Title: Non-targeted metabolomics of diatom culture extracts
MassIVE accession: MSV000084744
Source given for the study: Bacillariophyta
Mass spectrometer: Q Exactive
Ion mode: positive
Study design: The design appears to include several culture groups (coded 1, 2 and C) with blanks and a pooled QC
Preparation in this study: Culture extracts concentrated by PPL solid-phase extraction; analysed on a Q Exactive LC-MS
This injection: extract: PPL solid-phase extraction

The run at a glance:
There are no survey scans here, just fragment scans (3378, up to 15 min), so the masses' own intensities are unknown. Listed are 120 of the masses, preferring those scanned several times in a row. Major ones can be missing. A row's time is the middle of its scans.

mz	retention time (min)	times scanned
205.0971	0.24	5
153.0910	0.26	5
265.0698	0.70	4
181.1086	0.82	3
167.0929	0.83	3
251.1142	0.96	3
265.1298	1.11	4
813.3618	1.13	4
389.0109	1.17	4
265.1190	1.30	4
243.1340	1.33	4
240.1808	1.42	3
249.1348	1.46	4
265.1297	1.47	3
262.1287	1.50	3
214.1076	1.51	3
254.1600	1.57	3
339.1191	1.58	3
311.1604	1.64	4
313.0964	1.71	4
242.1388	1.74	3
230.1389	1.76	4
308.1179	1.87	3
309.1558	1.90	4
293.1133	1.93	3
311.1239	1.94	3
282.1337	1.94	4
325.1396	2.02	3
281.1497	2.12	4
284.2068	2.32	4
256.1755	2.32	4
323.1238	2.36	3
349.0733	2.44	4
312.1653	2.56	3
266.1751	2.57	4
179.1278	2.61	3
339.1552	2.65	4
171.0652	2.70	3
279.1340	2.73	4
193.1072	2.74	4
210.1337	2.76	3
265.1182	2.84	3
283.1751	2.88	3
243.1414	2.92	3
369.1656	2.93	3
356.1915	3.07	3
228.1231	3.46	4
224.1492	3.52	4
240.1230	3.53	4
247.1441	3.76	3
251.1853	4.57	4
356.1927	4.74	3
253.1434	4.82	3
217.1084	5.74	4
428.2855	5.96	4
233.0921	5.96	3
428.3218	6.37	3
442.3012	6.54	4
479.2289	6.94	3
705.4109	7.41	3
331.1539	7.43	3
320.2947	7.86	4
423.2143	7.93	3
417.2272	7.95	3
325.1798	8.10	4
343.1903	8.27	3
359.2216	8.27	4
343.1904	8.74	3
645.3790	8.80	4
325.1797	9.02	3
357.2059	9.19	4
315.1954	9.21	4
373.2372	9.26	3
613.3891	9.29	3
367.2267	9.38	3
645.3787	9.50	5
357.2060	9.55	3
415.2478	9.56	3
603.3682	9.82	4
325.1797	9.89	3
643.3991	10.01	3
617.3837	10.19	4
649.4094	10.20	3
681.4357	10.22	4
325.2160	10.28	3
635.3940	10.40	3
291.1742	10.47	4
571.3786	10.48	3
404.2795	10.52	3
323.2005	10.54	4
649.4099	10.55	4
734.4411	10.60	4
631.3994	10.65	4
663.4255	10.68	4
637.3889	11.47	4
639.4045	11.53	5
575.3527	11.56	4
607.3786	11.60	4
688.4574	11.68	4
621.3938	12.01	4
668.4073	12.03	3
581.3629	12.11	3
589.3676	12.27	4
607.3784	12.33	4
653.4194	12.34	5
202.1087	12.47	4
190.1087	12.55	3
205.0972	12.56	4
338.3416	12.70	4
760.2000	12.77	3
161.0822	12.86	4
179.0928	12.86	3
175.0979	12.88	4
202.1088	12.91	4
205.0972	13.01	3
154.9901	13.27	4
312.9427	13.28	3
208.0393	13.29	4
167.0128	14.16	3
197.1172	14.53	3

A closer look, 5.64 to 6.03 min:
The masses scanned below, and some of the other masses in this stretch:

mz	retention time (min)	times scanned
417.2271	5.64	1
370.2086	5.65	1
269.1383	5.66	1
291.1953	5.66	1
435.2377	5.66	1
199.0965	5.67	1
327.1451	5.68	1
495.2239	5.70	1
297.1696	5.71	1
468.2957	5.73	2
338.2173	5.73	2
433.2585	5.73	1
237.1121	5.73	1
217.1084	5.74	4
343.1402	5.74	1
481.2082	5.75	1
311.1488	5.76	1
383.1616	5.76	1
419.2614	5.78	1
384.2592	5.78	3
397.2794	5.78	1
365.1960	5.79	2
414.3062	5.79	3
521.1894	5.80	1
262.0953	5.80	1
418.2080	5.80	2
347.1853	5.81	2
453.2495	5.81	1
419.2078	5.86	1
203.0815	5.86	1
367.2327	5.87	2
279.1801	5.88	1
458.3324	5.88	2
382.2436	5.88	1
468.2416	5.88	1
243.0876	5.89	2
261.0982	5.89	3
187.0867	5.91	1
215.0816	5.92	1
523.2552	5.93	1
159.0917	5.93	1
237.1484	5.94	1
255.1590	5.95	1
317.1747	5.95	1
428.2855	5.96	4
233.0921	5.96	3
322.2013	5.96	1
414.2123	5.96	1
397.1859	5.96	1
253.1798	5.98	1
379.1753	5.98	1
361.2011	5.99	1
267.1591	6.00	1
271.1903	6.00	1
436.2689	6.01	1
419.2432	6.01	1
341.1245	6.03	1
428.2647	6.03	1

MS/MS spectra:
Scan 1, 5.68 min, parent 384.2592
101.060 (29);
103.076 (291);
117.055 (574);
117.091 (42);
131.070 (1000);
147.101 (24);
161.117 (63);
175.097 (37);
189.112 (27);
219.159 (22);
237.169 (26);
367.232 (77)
Ion C17H38NO8+, likely [M+NH4]+ of C17H34O8; structure open. Class: Carboxylic acids and derivatives.
Peak assignments: 103.076 = C5H11O2+ | 117.055 = C5H9O3+ | 117.091 = C6H13O2+ | 131.070 = C6H11O3+ | 161.117 = C8H17O3+ | 367.232 = C17H35O8+

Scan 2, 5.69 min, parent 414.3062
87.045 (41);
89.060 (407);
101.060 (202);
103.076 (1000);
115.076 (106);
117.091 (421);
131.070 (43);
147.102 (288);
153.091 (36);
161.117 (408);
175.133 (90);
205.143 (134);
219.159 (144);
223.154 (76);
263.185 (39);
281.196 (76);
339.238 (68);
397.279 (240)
Ion C19H44NO8+, likely [M+NH4]+ of C19H40O8; structure open. Class: Organooxygen compounds.
Peak assignments: 87.045 = C4H7O2+ | 89.060 = C4H9O2+ | 101.060 = C5H9O2+ | 103.076 = C5H11O2+ | 115.076 = C6H11O2+ | 117.091 = C6H13O2+ | 131.070 = C6H11O3+ | 147.102 = C7H15O3+ | 161.117 = C8H17O3+ | 175.133 = C9H19O3+ | 205.143 = C10H21O4+ | 219.159 = C11H23O4+ | 223.154 = C10H23O5+ | 281.196 = C13H29O6+ | 339.238 = C16H35O7+ | 397.279 = C19H41O8+

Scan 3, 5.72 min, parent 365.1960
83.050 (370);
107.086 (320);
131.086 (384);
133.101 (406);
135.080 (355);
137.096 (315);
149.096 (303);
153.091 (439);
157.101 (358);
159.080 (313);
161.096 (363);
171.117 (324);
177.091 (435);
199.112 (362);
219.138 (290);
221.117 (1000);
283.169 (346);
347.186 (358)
Ion C20H29O6+, likely [M+H]+ of C20H28O6; structure open.
Peak assignments: 83.050 = C5H7O+ | 107.086 = C8H11+ | 131.086 = C10H11+ | 137.096 = C9H13O+ | 153.091 = C9H13O2+ | 157.101 = C12H13+ | 159.080 = C11H11O+ | 161.096 = C11H13O+ | 171.117 = C13H15+ | 177.091 = C11H13O2+ | 199.112 = C14H15O+ | 219.138 = C14H19O2+ | 221.117 = C13H17O3+ | 283.169 = C19H23O2+ | 347.186 = C20H27O5+

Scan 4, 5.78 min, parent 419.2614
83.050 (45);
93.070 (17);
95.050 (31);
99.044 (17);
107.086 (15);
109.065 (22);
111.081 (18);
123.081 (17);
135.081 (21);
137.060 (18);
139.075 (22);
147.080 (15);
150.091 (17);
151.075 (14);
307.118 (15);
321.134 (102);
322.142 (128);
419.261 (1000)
Comes out with scan 2, and the two masses fit one molecule, C19H40O8, as [M+NH4]+ there and [M+Na]+ here. So this ion is probably C19H40NaO8+.
Peak assignments: 83.050 = C5H7O+ | 93.070 = C7H9+ | 95.050 = C6H7O+ | 99.044 = C5H7O2+ | 107.086 = C8H11+ | 109.065 = C7H9O+ | 111.081 = C7H11O+ | 137.060 = C8H9O2+ | 139.075 = C8H11O2+ | 147.080 = C10H11O+ | 151.075 = C9H11O2+ | 419.261 = precursor

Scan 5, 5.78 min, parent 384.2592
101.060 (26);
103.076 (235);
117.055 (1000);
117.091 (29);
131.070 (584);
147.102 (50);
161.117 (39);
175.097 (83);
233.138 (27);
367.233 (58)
Ion C17H38NO8+, likely [M+NH4]+ of C17H34O8; structure open. Class: Carboxylic acids and derivatives.
Peak assignments: 103.076 = C5H11O2+ | 117.055 = C5H9O3+ | 131.070 = C6H11O3+ | 147.102 = C7H15O3+ | 175.097 = C8H15O4+ | 367.233 = C17H35O8+

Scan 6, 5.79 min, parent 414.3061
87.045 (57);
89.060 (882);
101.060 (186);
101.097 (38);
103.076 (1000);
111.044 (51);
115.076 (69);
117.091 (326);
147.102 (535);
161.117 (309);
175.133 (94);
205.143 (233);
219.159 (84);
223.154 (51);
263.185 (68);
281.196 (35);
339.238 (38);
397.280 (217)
Ion C19H44NO8+, likely [M+NH4]+ of C19H40O8; structure open. Class: Organooxygen compounds.
Peak assignments: 87.045 = C4H7O2+ | 89.060 = C4H9O2+ | 101.060 = C5H9O2+ | 103.076 = C5H11O2+ | 111.044 = C6H7O2+ | 115.076 = C6H11O2+ | 117.091 = C6H13O2+ | 147.102 = C7H15O3+ | 161.117 = C8H17O3+ | 175.133 = C9H19O3+ | 205.143 = C10H21O4+ | 219.159 = C11H23O4+ | 223.154 = C10H23O5+ | 397.280 = C19H41O8+

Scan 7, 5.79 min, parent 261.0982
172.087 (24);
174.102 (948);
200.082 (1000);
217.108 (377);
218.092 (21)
Ion formula probably C12H13N4O3+.
Peak assignments: 174.102 = C10H12N3+ | 200.082 = C11H10N3O+ | 217.108 = C11H13N4O+

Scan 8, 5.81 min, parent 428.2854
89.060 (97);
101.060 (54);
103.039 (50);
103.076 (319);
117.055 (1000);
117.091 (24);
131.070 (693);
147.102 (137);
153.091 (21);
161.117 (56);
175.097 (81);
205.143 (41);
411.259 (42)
Ion C19H42NO9+, likely [M+NH4]+ of C19H38O9; structure open. Class: Carboxylic acids and derivatives.
Peak assignments: 89.060 = C4H9O2+ | 101.060 = C5H9O2+ | 103.039 = C4H7O3+ | 103.076 = C5H11O2+ | 117.055 = C5H9O3+ | 131.070 = C6H11O3+ | 147.102 = C7H15O3+ | 161.117 = C8H17O3+ | 175.097 = C8H15O4+ | 205.143 = C10H21O4+ | 411.259 = C19H39O9+

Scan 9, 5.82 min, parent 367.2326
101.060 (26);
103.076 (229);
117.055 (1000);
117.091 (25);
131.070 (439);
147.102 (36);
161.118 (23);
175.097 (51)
Ion C17H35O8+, likely [M+H]+ of C17H34O8; structure open.
Peak assignments: 103.076 = C5H11O2+ | 117.055 = C5H9O3+ | 131.070 = C6H11O3+ | 175.097 = C8H15O4+

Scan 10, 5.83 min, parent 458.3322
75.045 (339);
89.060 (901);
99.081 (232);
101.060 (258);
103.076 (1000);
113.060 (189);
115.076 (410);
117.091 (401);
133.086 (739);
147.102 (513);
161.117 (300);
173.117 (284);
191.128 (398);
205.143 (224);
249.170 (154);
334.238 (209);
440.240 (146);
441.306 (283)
Ion C21H48NO9+, likely [M+NH4]+ of C21H44O9; structure open. Class: Organooxygen compounds.
Peak assignments: 75.045 = C3H7O2+ | 89.060 = C4H9O2+ | 99.081 = C6H11O+ | 101.060 = C5H9O2+ | 103.076 = C5H11O2+ | 113.060 = C6H9O2+ | 115.076 = C6H11O2+ | 117.091 = C6H13O2+ | 147.102 = C7H15O3+ | 161.117 = C8H17O3+ | 173.117 = C9H17O3+ | 191.128 = C9H19O4+ | 205.143 = C10H21O4+ | 249.170 = C12H25O5+ | 441.306 = C21H45O9+

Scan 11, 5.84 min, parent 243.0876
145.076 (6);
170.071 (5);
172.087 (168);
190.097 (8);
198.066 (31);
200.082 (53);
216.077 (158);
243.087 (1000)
[M+H]+ of lumichrome (C12H10N4O2); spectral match. Oc1nc(O)nc2nc3cc(C)c(C)cc3nc12. (Pteridines and derivatives).
Peak assignments: 172.087 = C10H10N3+ | 198.066 = C11H8N3O+ | 200.082 = C11H10N3O+ | 216.077 = C11H10N3O2+ | 243.087 = precursor

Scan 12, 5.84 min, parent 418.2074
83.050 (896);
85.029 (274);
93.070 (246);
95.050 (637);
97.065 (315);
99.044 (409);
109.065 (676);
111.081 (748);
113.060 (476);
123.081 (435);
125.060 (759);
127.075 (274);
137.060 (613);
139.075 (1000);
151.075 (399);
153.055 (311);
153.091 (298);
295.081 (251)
Ion C19H32NO9+, likely [M+NH4]+ of C19H28O9; structure open.
Peak assignments: 83.050 = C5H7O+ | 85.029 = C4H5O2+ | 93.070 = C7H9+ | 95.050 = C6H7O+ | 97.065 = C6H9O+ | 99.044 = C5H7O2+ | 109.065 = C7H9O+ | 111.081 = C7H11O+ | 113.060 = C6H9O2+ | 125.060 = C7H9O2+ | 127.075 = C7H11O2+ | 137.060 = C8H9O2+ | 139.075 = C8H11O2+ | 151.075 = C9H11O2+ | 153.055 = C8H9O3+ | 153.091 = C9H13O2+

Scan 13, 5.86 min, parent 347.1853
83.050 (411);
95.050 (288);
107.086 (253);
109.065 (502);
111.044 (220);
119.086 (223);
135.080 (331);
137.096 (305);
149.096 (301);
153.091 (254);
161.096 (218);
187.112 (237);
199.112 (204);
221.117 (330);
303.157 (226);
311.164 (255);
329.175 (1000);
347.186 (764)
Composition C20H27O5+; not identified further.
Peak assignments: 83.050 = C5H7O+ | 95.050 = C6H7O+ | 107.086 = C8H11+ | 109.065 = C7H9O+ | 111.044 = C6H7O2+ | 119.086 = C9H11+ | 137.096 = C9H13O+ | 153.091 = C9H13O2+ | 161.096 = C11H13O+ | 187.112 = C13H15O+ | 199.112 = C14H15O+ | 221.117 = C13H17O3+ | 311.164 = C20H23O3+ | 329.175 = C20H25O4+ | 347.186 = precursor

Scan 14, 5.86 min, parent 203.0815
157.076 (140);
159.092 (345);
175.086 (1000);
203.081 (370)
Ion C11H11N2O2+, likely [M+H]+ of C11H10N2O2; structure open.
Structure candidates for C11H10N2O2 [M+H]+, most likely first: 29% 6,7-dimethylquinoxaline-2-carboxylic acid, Cc1cc2ncc(C(=O)O)nc2cc1C | 71% not listed
Peak assignments: 157.076 = C10H9N2+ | 159.092 = C10H11N2+ | 175.086 = C10H11N2O+ | 203.081 = precursor

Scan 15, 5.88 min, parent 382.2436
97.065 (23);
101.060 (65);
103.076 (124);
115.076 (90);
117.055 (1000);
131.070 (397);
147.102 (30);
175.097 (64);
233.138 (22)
Ion C17H36NO8+, likely [M+NH4]+ of C17H32O8; structure open.
Peak assignments: 101.060 = C5H9O2+ | 103.076 = C5H11O2+ | 115.076 = C6H11O2+ | 117.055 = C5H9O3+ | 131.070 = C6H11O3+ | 175.097 = C8H15O4+

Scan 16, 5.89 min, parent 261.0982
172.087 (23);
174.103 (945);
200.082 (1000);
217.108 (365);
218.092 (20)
Ion C12H13N4O3+, likely [M+H]+ of C12H12N4O3; structure open.
Peak assignments: 174.103 = C10H12N3+ | 200.082 = C11H10N3O+ | 217.108 = C11H13N4O+

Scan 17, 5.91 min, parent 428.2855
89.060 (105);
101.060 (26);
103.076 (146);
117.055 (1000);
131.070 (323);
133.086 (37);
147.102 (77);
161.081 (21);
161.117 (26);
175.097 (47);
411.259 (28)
Ion C19H42NO9+, likely [M+NH4]+ of C19H38O9; structure open. Class: Carboxylic acids and derivatives.
Peak assignments: 89.060 = C4H9O2+ | 103.076 = C5H11O2+ | 117.055 = C5H9O3+ | 131.070 = C6H11O3+ | 147.102 = C7H15O3+ | 175.097 = C8H15O4+

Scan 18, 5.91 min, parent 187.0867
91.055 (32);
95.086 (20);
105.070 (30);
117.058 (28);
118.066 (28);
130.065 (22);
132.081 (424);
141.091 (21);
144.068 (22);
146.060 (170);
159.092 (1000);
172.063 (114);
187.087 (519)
Composition C11H11N2O+; not identified further.
Peak assignments: 132.081 = C9H10N+ | 146.060 = C9H8NO+ | 159.092 = C10H11N2+ | 172.063 = C10H8N2O+• | 187.087 = precursor

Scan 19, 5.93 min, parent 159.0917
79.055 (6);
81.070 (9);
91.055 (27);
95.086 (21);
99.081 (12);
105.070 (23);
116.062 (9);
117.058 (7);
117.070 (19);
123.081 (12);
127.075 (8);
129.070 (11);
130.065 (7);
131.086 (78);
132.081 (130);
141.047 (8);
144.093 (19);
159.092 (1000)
Composition C10H11N2+; not identified further.
Peak assignments: 79.055 = C6H7+ | 81.070 = C6H9+ | 91.055 = C7H7+ | 105.070 = C8H9+ | 117.070 = C9H9+ | 130.065 = C9H8N+ | 132.081 = C9H10N+ | 159.092 = precursor

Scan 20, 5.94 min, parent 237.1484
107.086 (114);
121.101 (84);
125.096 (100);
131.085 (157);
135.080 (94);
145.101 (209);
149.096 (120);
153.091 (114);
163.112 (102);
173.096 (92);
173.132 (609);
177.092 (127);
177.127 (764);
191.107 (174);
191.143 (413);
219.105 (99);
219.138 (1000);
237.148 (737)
Composition C14H21O3+; not identified further.
Peak assignments: 107.086 = C8H11+ | 125.096 = C8H13O+ | 131.085 = C10H11+ | 153.091 = C9H13O2+ | 163.112 = C11H15O+ | 173.096 = C12H13O+ | 173.132 = C13H17+ | 177.092 = C11H13O2+ | 177.127 = C12H17O+ | 191.107 = C12H15O2+ | 191.143 = C13H19O+ | 219.138 = C14H19O2+ | 237.148 = precursor

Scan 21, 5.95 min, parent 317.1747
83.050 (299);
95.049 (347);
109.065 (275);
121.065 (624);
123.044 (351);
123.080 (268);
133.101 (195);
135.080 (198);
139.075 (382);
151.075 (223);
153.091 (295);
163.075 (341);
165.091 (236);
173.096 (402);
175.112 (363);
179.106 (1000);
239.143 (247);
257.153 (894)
Ion C19H25O4+, likely [M+H]+ of C19H24O4; structure open.
Peak assignments: 83.050 = C5H7O+ | 95.049 = C6H7O+ | 109.065 = C7H9O+ | 121.065 = C8H9O+ | 123.044 = C7H7O2+ | 139.075 = C8H11O2+ | 151.075 = C9H11O2+ | 153.091 = C9H13O2+ | 163.075 = C10H11O2+ | 165.091 = C10H13O2+ | 173.096 = C12H13O+ | 175.112 = C12H15O+ | 179.106 = C11H15O2+ | 239.143 = C17H19O+ | 257.153 = C17H21O2+

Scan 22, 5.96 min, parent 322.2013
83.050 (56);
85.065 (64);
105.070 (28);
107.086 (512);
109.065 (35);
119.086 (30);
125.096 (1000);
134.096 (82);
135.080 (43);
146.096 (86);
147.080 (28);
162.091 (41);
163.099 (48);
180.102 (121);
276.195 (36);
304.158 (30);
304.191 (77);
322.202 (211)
Composition C18H28NO4+; not identified further.
Peak assignments: 83.050 = C5H7O+ | 85.065 = C5H9O+ | 107.086 = C8H11+ | 125.096 = C8H13O+ | 134.096 = C9H12N+ | 146.096 = C10H12N+ | 162.091 = C10H12NO+ | 180.102 = C10H14NO2+ | 304.191 = C18H26NO3+ | 322.202 = precursor

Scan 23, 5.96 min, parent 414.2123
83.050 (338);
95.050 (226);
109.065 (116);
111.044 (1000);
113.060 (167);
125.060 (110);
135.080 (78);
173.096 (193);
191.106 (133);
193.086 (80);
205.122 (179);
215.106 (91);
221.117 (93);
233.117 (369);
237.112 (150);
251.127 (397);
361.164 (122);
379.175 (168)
Ion C20H32NO8+, likely [M+NH4]+ of C20H28O8; structure open.
Peak assignments: 83.050 = C5H7O+ | 95.050 = C6H7O+ | 109.065 = C7H9O+ | 111.044 = C6H7O2+ | 113.060 = C6H9O2+ | 125.060 = C7H9O2+ | 173.096 = C12H13O+ | 191.106 = C12H15O2+ | 193.086 = C11H13O3+ | 205.122 = C13H17O2+ | 215.106 = C14H15O2+ | 221.117 = C13H17O3+ | 233.117 = C14H17O3+ | 237.112 = C13H17O4+ | 251.127 = C14H19O4+ | 361.164 = C20H25O6+ | 379.175 = C20H27O7+

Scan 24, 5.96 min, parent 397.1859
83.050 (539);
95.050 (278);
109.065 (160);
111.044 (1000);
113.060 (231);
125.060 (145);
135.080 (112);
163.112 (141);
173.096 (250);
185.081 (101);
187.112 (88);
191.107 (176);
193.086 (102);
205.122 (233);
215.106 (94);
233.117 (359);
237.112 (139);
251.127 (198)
Appears at about the same time as scan 23, and the two masses fit one molecule, C20H28O8, as [M+NH4]+ there and [M+H]+ here. So this ion is probably C20H29O8+.
Peak assignments: 83.050 = C5H7O+ | 95.050 = C6H7O+ | 109.065 = C7H9O+ | 111.044 = C6H7O2+ | 113.060 = C6H9O2+ | 125.060 = C7H9O2+ | 163.112 = C11H15O+ | 173.096 = C12H13O+ | 185.081 = C9H13O4+ | 187.112 = C13H15O+ | 191.107 = C12H15O2+ | 193.086 = C11H13O3+ | 205.122 = C13H17O2+ | 215.106 = C14H15O2+ | 233.117 = C14H17O3+ | 237.112 = C13H17O4+ | 251.127 = C14H19O4+

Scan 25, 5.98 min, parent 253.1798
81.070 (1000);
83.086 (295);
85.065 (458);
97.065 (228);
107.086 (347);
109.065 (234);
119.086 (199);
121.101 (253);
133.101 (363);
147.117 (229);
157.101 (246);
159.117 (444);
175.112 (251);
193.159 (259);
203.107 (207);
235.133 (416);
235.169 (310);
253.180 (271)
Composition C15H25O3+; not identified further.
Peak assignments: 81.070 = C6H9+ | 83.086 = C6H11+ | 85.065 = C5H9O+ | 97.065 = C6H9O+ | 107.086 = C8H11+ | 109.065 = C7H9O+ | 119.086 = C9H11+ | 147.117 = C11H15+ | 157.101 = C12H13+ | 159.117 = C12H15+ | 175.112 = C12H15O+ | 193.159 = C13H21O+ | 235.169 = C15H23O2+ | 253.180 = precursor

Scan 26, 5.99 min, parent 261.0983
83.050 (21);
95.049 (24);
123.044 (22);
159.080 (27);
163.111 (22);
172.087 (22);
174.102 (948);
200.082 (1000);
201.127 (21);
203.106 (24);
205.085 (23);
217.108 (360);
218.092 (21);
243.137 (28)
Ion C12H13N4O3+, likely [M+H]+ of C12H12N4O3; structure open.
Peak assignments: 174.102 = C10H12N3+ | 200.082 = C11H10N3O+ | 217.108 = C11H13N4O+

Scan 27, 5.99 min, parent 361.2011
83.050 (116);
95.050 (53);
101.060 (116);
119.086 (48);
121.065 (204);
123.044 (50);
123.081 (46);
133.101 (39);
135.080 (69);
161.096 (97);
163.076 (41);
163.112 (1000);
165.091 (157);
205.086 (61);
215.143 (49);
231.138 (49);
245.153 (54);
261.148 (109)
Composition C21H29O5+; not identified further.
Peak assignments: 83.050 = C5H7O+ | 95.050 = C6H7O+ | 101.060 = C5H9O2+ | 119.086 = C9H11+ | 121.065 = C8H9O+ | 123.044 = C7H7O2+ | 161.096 = C11H13O+ | 163.076 = C10H11O2+ | 163.112 = C11H15O+ | 165.091 = C10H13O2+ | 205.086 = C12H13O3+ | 215.143 = C15H19O+ | 231.138 = C15H19O2+ | 245.153 = C16H21O2+ | 261.148 = C16H21O3+

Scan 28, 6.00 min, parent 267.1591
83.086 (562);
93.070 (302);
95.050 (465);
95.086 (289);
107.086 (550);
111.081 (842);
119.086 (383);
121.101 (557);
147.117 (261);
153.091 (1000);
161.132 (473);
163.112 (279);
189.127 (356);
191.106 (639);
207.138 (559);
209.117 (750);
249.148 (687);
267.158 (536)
Composition C15H23O4+; not identified further.
Structure candidates, most likely first: 16% Dihydroartemisinin, CC1CCC2C(C)C(O)OC3OC4(C)CCC1C32OO4 as [M+H-H2O]+ | 4% CC1=COC2OC3(C)CCC4C(C)CCC1C24OO3 as [M+H]+ | 80% not listed
Peak assignments: 83.086 = C6H11+ | 93.070 = C7H9+ | 95.050 = C6H7O+ | 95.086 = C7H11+ | 107.086 = C8H11+ | 111.081 = C7H11O+ | 119.086 = C9H11+ | 147.117 = C11H15+ | 153.091 = C9H13O2+ | 161.132 = C12H17+ | 163.112 = C11H15O+ | 189.127 = C13H17O+ | 191.106 = C12H15O2+ | 207.138 = C13H19O2+ | 209.117 = C12H17O3+ | 249.148 = C15H21O3+ | 267.158 = precursor

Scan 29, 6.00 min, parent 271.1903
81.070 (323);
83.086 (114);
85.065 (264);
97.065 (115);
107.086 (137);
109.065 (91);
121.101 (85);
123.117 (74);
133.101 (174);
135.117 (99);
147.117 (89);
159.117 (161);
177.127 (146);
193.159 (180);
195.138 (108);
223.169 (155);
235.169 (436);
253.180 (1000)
Ion C15H27O4+, likely [M+H]+ of C15H26O4; structure open.
Peak assignments: 81.070 = C6H9+ | 83.086 = C6H11+ | 85.065 = C5H9O+ | 97.065 = C6H9O+ | 107.086 = C8H11+ | 109.065 = C7H9O+ | 123.117 = C9H15+ | 135.117 = C10H15+ | 147.117 = C11H15+ | 159.117 = C12H15+ | 177.127 = C12H17O+ | 193.159 = C13H21O+ | 195.138 = C12H19O2+ | 223.169 = C14H23O2+ | 235.169 = C15H23O2+ | 253.180 = C15H25O3+

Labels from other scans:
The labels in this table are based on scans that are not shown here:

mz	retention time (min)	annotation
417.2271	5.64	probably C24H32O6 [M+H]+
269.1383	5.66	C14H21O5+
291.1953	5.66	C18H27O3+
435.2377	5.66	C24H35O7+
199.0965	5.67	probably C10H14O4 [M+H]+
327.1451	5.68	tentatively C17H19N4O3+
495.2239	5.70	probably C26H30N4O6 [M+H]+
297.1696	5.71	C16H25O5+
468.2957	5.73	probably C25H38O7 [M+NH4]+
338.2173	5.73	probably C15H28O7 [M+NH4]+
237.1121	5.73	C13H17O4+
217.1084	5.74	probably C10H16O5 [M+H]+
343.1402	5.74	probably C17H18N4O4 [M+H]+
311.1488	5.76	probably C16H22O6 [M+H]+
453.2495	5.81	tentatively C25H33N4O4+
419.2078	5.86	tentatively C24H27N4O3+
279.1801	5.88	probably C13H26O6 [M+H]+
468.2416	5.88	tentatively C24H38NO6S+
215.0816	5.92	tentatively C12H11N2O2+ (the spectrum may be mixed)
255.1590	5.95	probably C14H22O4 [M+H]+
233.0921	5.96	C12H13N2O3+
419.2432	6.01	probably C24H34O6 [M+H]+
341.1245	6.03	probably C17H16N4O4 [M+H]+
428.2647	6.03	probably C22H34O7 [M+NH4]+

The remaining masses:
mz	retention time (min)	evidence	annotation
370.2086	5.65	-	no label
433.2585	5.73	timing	probably [M+H-H2O]+ of the molecule that gives 468.2957 (C25H38O7)
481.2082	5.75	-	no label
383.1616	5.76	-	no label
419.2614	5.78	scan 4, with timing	probably [M+Na]+ of the molecule that gives 414.3062 (C19H40O8)
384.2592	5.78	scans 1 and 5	probably C17H34O8 [M+NH4]+
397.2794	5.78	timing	probably [M+H]+ of the molecule that gives 414.3062 (C19H40O8)
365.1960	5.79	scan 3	probably C20H28O6 [M+H]+
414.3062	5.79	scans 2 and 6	probably C19H40O8 [M+NH4]+
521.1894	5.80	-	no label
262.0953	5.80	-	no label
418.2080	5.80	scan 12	probably C19H28O9 [M+NH4]+
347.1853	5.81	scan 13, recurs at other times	C20H27O5+ (perhaps background, or a peak's tail)
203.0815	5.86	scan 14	probably C11H10N2O2 [M+H]+
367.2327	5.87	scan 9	probably C17H34O8 [M+H]+
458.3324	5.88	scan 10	probably C21H44O9 [M+NH4]+
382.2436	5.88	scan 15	probably C17H32O8 [M+NH4]+
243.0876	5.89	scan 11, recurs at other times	putatively lumichrome, C12H10N4O2 [M+H]+ (perhaps background, or a peak's tail)
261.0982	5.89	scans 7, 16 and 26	probably C12H12N4O3 [M+H]+
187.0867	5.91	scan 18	C11H11N2O+
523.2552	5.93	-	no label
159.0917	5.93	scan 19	C10H11N2+
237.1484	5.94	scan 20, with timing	probably [M+H-H2O]+ of the molecule that gives 255.1590 (C14H22O4)
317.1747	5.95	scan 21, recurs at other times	probably C19H24O4 [M+H]+ (perhaps background, or a peak's tail)
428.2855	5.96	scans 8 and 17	probably C19H38O9 [M+NH4]+
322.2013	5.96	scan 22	C18H28NO4+
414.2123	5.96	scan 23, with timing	probably [M+NH4]+ of the molecule that gives 397.1859 (C20H28O8)
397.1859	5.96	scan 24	probably C20H28O8 [M+H]+
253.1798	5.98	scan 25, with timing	probably [M+H-H2O]+ of the molecule that gives 271.1903 (C15H26O4)
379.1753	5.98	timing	probably [M+H-H2O]+ of the molecule that gives 397.1859 (C20H28O8)
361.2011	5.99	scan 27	C21H29O5+
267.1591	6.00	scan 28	C15H23O4+
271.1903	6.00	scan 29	probably C15H26O4 [M+H]+
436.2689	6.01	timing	probably [M+NH4]+ of the molecule that gives 419.2432 (C24H34O6)

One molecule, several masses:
- At 5.73 min, 2 masses probably come from one molecule, C25H38O7: 468.2957 [M+NH4]+ and 433.2585 [M+H-H2O]+.
- At 5.79 min, 3 masses probably come from one molecule, C19H40O8: 414.3062 [M+NH4]+, 397.2794 [M+H]+ and 419.2614 [M+Na]+.
- At 5.95 min, 2 masses probably come from one molecule, C14H22O4: 255.1590 [M+H]+ and 237.1484 [M+H-H2O]+.
- At 5.96 min, 3 masses probably come from one molecule, C20H28O8: 397.1859 [M+H]+, 414.2123 [M+NH4]+ and 379.1753 [M+H-H2O]+.
- At 6.00 min, 2 masses probably come from one molecule, C15H26O4: 271.1903 [M+H]+ and 253.1798 [M+H-H2O]+.
- At 6.01 min, 2 masses probably come from one molecule, C24H34O6: 419.2432 [M+H]+ and 436.2689 [M+NH4]+.